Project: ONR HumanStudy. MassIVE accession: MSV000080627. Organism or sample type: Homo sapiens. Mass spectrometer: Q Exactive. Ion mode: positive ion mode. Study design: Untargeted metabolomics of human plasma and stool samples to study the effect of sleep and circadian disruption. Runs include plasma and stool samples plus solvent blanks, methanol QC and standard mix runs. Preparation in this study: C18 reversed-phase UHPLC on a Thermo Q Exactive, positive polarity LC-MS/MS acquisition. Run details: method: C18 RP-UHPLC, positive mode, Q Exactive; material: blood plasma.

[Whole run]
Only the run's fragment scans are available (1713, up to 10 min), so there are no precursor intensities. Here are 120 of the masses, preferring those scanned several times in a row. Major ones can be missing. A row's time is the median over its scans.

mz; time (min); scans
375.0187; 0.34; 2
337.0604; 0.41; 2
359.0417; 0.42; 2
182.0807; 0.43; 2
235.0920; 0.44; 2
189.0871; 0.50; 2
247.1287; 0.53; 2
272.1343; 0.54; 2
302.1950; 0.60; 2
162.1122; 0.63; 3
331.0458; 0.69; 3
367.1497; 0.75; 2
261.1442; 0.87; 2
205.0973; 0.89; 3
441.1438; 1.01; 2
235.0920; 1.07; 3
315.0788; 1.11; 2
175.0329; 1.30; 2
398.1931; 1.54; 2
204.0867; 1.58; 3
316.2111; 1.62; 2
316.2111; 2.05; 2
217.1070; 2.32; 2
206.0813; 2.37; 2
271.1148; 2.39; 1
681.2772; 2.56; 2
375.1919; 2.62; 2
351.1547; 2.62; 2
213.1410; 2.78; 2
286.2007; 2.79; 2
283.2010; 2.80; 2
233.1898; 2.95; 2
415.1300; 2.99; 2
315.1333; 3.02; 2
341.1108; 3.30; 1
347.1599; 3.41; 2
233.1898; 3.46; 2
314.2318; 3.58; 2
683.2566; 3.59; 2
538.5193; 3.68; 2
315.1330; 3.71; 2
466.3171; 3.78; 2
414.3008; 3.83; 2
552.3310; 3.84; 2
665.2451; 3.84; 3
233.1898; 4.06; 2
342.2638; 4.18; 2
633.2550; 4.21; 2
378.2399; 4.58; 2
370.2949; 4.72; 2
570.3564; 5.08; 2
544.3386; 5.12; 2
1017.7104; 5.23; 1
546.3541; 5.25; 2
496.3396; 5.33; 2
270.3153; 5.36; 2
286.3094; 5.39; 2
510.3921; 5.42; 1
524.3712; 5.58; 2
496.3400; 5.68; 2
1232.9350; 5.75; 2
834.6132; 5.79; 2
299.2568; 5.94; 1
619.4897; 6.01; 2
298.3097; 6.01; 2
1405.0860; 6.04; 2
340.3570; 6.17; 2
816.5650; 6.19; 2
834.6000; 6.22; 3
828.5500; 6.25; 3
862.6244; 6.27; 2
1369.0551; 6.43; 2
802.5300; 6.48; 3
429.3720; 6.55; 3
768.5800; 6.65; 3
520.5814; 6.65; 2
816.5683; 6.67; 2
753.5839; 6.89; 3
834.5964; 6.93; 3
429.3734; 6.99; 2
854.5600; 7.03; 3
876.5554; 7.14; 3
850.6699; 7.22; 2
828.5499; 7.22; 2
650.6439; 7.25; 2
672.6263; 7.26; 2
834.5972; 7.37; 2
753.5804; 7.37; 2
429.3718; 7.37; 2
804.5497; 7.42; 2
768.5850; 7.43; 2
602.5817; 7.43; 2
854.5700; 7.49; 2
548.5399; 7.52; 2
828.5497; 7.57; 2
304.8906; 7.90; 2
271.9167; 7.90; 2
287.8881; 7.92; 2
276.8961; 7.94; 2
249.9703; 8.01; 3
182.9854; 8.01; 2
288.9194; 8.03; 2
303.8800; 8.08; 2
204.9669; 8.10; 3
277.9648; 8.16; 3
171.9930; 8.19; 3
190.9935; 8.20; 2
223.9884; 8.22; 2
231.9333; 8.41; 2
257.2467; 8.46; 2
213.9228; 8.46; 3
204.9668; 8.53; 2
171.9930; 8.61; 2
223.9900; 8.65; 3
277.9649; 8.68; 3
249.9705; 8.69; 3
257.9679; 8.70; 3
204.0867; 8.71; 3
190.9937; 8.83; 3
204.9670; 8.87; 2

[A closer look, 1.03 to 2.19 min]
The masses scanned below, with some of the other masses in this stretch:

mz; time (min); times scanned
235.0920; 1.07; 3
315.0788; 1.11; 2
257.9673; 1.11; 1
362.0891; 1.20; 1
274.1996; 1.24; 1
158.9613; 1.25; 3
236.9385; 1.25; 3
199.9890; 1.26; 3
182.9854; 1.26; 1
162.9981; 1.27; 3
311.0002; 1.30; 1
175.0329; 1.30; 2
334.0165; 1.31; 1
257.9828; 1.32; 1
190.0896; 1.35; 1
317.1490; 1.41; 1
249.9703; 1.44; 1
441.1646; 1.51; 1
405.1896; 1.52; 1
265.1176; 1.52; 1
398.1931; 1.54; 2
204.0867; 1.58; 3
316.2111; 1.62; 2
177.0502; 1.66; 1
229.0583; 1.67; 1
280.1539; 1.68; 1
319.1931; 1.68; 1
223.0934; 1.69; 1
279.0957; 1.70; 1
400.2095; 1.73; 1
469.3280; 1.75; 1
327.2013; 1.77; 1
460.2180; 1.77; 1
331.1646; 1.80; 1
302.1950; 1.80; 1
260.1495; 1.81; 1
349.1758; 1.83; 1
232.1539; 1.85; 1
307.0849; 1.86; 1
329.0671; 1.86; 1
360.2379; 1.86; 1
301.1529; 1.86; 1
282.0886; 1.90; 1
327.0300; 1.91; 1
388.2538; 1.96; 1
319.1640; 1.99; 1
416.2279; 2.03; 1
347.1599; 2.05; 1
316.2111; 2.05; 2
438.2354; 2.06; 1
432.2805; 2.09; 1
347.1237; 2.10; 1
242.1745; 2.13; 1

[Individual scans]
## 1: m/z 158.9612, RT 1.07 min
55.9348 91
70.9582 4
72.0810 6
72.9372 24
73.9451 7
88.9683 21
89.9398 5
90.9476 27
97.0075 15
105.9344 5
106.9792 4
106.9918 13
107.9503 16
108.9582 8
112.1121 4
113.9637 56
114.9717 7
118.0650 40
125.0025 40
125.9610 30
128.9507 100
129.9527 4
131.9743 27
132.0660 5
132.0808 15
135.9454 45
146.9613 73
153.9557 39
Likely inorganic or metal-containing ion.

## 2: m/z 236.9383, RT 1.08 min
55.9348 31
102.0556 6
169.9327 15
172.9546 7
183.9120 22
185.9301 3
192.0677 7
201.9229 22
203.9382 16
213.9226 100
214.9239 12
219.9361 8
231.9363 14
Likely inorganic or metal-containing ion.

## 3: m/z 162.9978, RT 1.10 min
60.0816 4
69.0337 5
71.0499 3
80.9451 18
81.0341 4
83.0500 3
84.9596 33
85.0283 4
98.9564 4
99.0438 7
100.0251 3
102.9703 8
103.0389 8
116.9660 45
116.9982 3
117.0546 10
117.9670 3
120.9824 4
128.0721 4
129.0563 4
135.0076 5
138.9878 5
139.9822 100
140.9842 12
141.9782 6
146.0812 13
Likely inorganic or metal-containing ion. A better scan would help confirm this.

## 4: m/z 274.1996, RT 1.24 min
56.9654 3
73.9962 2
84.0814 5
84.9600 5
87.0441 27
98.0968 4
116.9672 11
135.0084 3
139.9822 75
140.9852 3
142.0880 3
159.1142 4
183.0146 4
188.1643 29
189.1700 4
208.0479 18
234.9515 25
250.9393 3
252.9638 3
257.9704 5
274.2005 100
Small ions: 98.0968 C6H12N+, 87.0441 C4H7O2+. Formula: undetermined. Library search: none.

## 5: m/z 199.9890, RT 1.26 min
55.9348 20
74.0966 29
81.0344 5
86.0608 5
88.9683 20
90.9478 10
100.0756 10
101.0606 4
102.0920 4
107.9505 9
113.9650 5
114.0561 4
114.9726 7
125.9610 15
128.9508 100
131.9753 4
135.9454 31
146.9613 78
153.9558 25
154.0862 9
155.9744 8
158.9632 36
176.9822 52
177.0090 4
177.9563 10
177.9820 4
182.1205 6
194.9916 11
Likely inorganic or metal-containing ion.

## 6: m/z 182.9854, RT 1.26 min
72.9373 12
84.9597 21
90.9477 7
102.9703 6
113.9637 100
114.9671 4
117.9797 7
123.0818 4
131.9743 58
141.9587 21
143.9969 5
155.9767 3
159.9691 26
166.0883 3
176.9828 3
Likely inorganic or metal-containing ion.

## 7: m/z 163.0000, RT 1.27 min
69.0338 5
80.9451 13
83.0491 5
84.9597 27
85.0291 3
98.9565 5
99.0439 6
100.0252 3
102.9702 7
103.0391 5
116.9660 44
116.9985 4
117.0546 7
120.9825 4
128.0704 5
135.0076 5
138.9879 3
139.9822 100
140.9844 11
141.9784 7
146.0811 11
Likely inorganic or metal-containing ion.

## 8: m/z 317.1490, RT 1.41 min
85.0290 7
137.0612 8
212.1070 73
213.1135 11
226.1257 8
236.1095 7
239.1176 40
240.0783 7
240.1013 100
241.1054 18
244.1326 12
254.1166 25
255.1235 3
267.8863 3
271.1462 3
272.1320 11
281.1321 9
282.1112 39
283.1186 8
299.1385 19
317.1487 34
Ion formula probably C17H21N2O4+.
Peak assignments: 85.0290 C4H5O2+; 212.1070 C14H14NO+; 213.1135 C14H15NO+•; 239.1176 C15H15N2O+; 240.1013 C15H14NO2+; 244.1326 C15H18NO2+; 254.1166 C16H16NO2+; 282.1112 C17H16NO3+; 299.1385 C17H19N2O3+; 317.1487 precursor

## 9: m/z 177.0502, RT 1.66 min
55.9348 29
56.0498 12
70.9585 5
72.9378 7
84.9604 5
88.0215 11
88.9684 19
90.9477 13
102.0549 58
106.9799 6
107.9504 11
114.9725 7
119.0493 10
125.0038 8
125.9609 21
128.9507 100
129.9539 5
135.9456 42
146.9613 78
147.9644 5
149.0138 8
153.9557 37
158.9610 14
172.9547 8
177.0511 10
Small ions: 102.0549 C4H8NO2+. Formula: undetermined. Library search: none.

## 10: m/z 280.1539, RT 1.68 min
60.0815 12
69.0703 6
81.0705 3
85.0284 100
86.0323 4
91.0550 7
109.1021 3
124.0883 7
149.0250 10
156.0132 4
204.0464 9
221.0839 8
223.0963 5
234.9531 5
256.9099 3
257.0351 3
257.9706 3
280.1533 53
The ion is C15H22NO4+.
Peak assignments: 60.0815 C3H10N+; 69.0703 C5H9+; 85.0284 C4H5O2+; 91.0550 C7H7+; 223.0963 C12H15O4+; 280.1533 precursor

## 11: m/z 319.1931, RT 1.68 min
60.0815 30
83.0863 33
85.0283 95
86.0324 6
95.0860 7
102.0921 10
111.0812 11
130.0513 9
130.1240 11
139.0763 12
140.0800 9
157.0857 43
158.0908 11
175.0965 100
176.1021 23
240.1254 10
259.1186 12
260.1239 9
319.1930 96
Small ions: 111.0812 C7H11O+, 102.0921 C5H12NO+, 95.0860 C7H11+, 85.0283 C4H5O2+, 83.0863 C6H11+, 60.0815 C3H10N+. Possible markers: 85.0283 (the acylcarnitine marker). Formula: undetermined. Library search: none.

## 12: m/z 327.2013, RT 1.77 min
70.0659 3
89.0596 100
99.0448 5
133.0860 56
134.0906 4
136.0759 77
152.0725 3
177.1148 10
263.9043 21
heptaethylene glycol, OCCOCCOCCOCCOCCOCCOCCO; C14H30O8, [M+H]+. No standard was run. Class: Organooxygen compounds.
Candidates for C14H30O8 [M+H]+, with the chance of each: heptaethylene glycol, OCCOCCOCCOCCOCCOCCOCCO (93%); not listed (7%)
Peak assignments: 89.0596 C4H9O2+ (*CCOCCO); 99.0448 C5H7O2+; 133.0860 C6H13O3+ (*CCOCCOCCO)

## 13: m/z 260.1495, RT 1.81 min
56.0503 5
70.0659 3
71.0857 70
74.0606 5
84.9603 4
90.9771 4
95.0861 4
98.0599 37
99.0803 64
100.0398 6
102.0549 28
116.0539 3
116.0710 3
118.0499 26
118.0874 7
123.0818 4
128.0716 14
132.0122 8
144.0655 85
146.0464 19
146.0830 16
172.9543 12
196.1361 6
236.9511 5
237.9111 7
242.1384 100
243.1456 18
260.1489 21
C12H22NO5+; most likely C12H21NO5 as [M+H]+. No structure assigned.
Candidates, with the chance of each: CCCCCC(=O)NC1C(O)OC(CO)C(O)C1O as [M+H-H2O]+ (15%); 4-(hexanoylamino)-5-methoxy-5-oxopentanoic acid, CCCCCC(=O)NC(CCC(=O)O)C(=O)OC as [M+H]+ (4%); aminoadipic-acid-C6:0, CCCCCC(=O)NC(CCCC(=O)O)C(=O)O as [M+H]+ (in silico) (3%); not listed (78%)
Peak assignments: 56.0503 C3H6N+; 71.0857 C5H11+; 74.0606 C3H8NO+; 95.0861 C7H11+; 98.0599 C5H8NO+; 99.0803 C6H11O+; 100.0398 C4H6NO2+; 102.0549 C4H8NO2+; 118.0499 C4H8NO3+; 144.0655 C6H10NO3+; 242.1384 C12H20NO4+; 260.1489 precursor

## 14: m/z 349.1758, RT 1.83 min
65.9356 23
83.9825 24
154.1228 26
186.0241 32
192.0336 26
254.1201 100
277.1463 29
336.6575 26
Ion formula probably C18H25N2O5+. This ion alone may not settle the call.

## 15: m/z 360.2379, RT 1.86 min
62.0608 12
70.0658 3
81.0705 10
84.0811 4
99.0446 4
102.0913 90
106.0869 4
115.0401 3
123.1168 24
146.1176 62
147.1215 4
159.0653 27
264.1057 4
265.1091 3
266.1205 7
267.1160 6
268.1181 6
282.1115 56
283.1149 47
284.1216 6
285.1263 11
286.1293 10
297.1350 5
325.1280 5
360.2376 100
Small ions: 123.1168 C9H15+, 81.0705 C6H9+, 62.0608 C2H8NO+. Formula: undetermined. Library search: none.

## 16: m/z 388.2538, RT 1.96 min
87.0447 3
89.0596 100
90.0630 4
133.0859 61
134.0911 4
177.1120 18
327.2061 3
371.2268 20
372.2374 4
Octaethylene glycol, OCCOCCOCCOCCOCCOCCOCCOCCO; C16H34O9, [M+NH4]+. No standard was run.
Candidates for C16H34O9 [M+NH4]+, with the chance of each: Octaethylene glycol, OCCOCCOCCOCCOCCOCCOCCOCCO (90%); not listed (10%)
Peak assignments: 89.0596 C4H9O2+ (*CCOCCO); 133.0859 C6H13O3+ (*CCOCCOCCO); 177.1120 C8H17O4+ (*CCOCCOCCOCCO); 371.2268 C16H35O9+

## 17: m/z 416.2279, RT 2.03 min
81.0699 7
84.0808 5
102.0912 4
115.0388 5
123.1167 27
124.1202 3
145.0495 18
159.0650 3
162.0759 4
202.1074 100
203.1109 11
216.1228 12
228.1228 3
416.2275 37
C20H34NO8+; most likely C20H33NO8 as [M+H]+. No structure assigned.
Candidates for C20H33NO8 [M+H]+, with the chance of each: COC(=O)CCC(=O)OC1CC(C)(C)N(CCOC(=O)CCC(=O)O)C(C)(C)C1 (in silico) (21%); not listed (79%)
Peak assignments: 81.0699 C6H9+; 84.0808 C5H10N+; 102.0912 C5H12NO+; 115.0388 C5H7O3+; 123.1167 C9H15+; 145.0495 C6H9O4+; 202.1074 C9H16NO4+; 216.1228 C10H18NO4+; 416.2275 precursor

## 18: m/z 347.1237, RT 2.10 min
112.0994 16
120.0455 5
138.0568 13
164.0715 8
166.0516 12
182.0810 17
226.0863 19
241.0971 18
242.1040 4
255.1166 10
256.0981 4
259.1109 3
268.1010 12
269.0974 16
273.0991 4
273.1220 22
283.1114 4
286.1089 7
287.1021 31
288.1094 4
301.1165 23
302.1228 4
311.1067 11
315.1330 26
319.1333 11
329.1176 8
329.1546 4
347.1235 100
C17H19N2O6+; most likely C17H18N2O6 as [M+H]+. No structure assigned.
Candidates for C17H18N2O6 [M+H]+, with the chance of each: O=Cc1cc(CCC(=O)O)c(Cc2[nH]c(C=O)cc2CCC(=O)O)[nH]1 (6%); Miraxanthin V, O=C(O)C1=CC(=CC=NCCc2ccc(O)c(O)c2)CC(C(=O)O)N1 (6%); Cc1c(C=O)[nH]c(Cc2[nH]c(C=O)c(C)c2C(=O)O)c1CCC(=O)O (in silico) (4%); not listed (84%)
Peak assignments: 164.0715 C9H10NO2+; 166.0516 C11H6N2+•; 182.0810 C9H12NO3+; 226.0863 C14H12NO2+; 241.0971 C14H13N2O2+; 242.1040 C14H14N2O2+•; 256.0981 C15H14NO3+; 273.0991 C15H15NO4+•; 273.1220 C15H17N2O3+; 286.1089 C16H16NO4+; 287.1021 C15H15N2O4+; 288.1094 C15H16N2O4+•; 301.1165 C16H17N2O4+; 347.1235 precursor

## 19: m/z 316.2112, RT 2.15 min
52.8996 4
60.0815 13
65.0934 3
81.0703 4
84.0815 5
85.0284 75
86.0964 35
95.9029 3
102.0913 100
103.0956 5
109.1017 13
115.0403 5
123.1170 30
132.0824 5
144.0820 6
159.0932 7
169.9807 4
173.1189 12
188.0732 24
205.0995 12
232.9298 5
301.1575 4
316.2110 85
acylcarnitine; CAR 9:1;O; C16H29NO5; [M+H]+.
Peak assignments: 60.0815 C3H10N+; 81.0703 C6H9+; 84.0815 C5H10N+; 85.0284 C4H5O2+; 86.0964 C5H12N+; 102.0913 C5H12NO+; 109.1017 C8H13+; 123.1170 C9H15+; 173.1189 C12H15N+•; 316.2110 precursor

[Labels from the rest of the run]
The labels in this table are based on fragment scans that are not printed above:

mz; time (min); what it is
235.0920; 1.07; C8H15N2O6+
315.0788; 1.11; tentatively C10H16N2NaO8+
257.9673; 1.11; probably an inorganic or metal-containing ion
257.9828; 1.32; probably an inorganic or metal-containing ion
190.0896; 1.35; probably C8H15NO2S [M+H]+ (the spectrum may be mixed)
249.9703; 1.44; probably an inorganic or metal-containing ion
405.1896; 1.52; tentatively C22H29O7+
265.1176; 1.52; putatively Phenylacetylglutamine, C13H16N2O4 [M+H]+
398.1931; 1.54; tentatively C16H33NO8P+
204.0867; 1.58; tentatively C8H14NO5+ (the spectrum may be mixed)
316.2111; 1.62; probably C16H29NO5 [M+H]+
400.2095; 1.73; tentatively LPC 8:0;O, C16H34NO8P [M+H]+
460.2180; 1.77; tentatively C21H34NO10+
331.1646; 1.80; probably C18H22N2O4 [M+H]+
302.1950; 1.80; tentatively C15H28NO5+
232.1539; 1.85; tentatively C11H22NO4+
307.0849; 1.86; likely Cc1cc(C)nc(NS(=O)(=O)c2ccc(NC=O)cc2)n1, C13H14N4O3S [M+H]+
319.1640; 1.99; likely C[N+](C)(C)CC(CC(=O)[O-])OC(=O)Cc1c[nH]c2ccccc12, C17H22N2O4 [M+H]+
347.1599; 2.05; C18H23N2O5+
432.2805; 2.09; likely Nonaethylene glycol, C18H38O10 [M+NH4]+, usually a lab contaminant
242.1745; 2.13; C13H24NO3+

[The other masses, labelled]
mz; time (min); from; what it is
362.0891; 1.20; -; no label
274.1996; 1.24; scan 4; no label
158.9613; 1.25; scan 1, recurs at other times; probably an inorganic or metal-containing ion (perhaps background, or a peak's tail)
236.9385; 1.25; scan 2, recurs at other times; probably an inorganic or metal-containing ion (perhaps background, or a peak's tail)
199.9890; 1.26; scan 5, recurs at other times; probably an inorganic or metal-containing ion (perhaps background, or a peak's tail)
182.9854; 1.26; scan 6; probably an inorganic or metal-containing ion
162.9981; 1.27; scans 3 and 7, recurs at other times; probably an inorganic or metal-containing ion (perhaps background, or a peak's tail)
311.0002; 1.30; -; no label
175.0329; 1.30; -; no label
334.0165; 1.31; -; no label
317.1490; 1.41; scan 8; tentatively C17H21N2O4+
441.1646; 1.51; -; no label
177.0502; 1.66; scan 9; no label
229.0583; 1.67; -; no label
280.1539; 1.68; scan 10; C15H22NO4+
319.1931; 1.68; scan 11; no label
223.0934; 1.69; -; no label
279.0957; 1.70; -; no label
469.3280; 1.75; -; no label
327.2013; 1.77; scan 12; heptaethylene glycol, C14H30O8 [M+H]+, usually a lab contaminant
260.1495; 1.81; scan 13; probably C12H21NO5 [M+H]+
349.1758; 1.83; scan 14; tentatively C18H25N2O5+
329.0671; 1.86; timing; probably [M+Na]+ of the molecule that gives 307.0849 (likely Cc1cc(C)nc(NS(=O)(=O)c2ccc(NC=O)cc2)n1)
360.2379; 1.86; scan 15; no label
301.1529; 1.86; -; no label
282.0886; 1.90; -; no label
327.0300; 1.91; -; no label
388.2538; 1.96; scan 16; Octaethylene glycol, C16H34O9 [M+NH4]+, usually a lab contaminant
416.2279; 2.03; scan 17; probably C20H33NO8 [M+H]+
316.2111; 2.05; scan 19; CAR 9:1;O, C16H29NO5 [M+H]+
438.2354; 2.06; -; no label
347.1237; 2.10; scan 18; probably C17H18N2O6 [M+H]+

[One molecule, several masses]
- At 1.86 min, 2 masses probably come from one molecule, likely Cc1cc(C)nc(NS(=O)(=O)c2ccc(NC=O)cc2)n1 (C13H14N4O3S): 307.0849 [M+H]+ and 329.0671 [M+Na]+.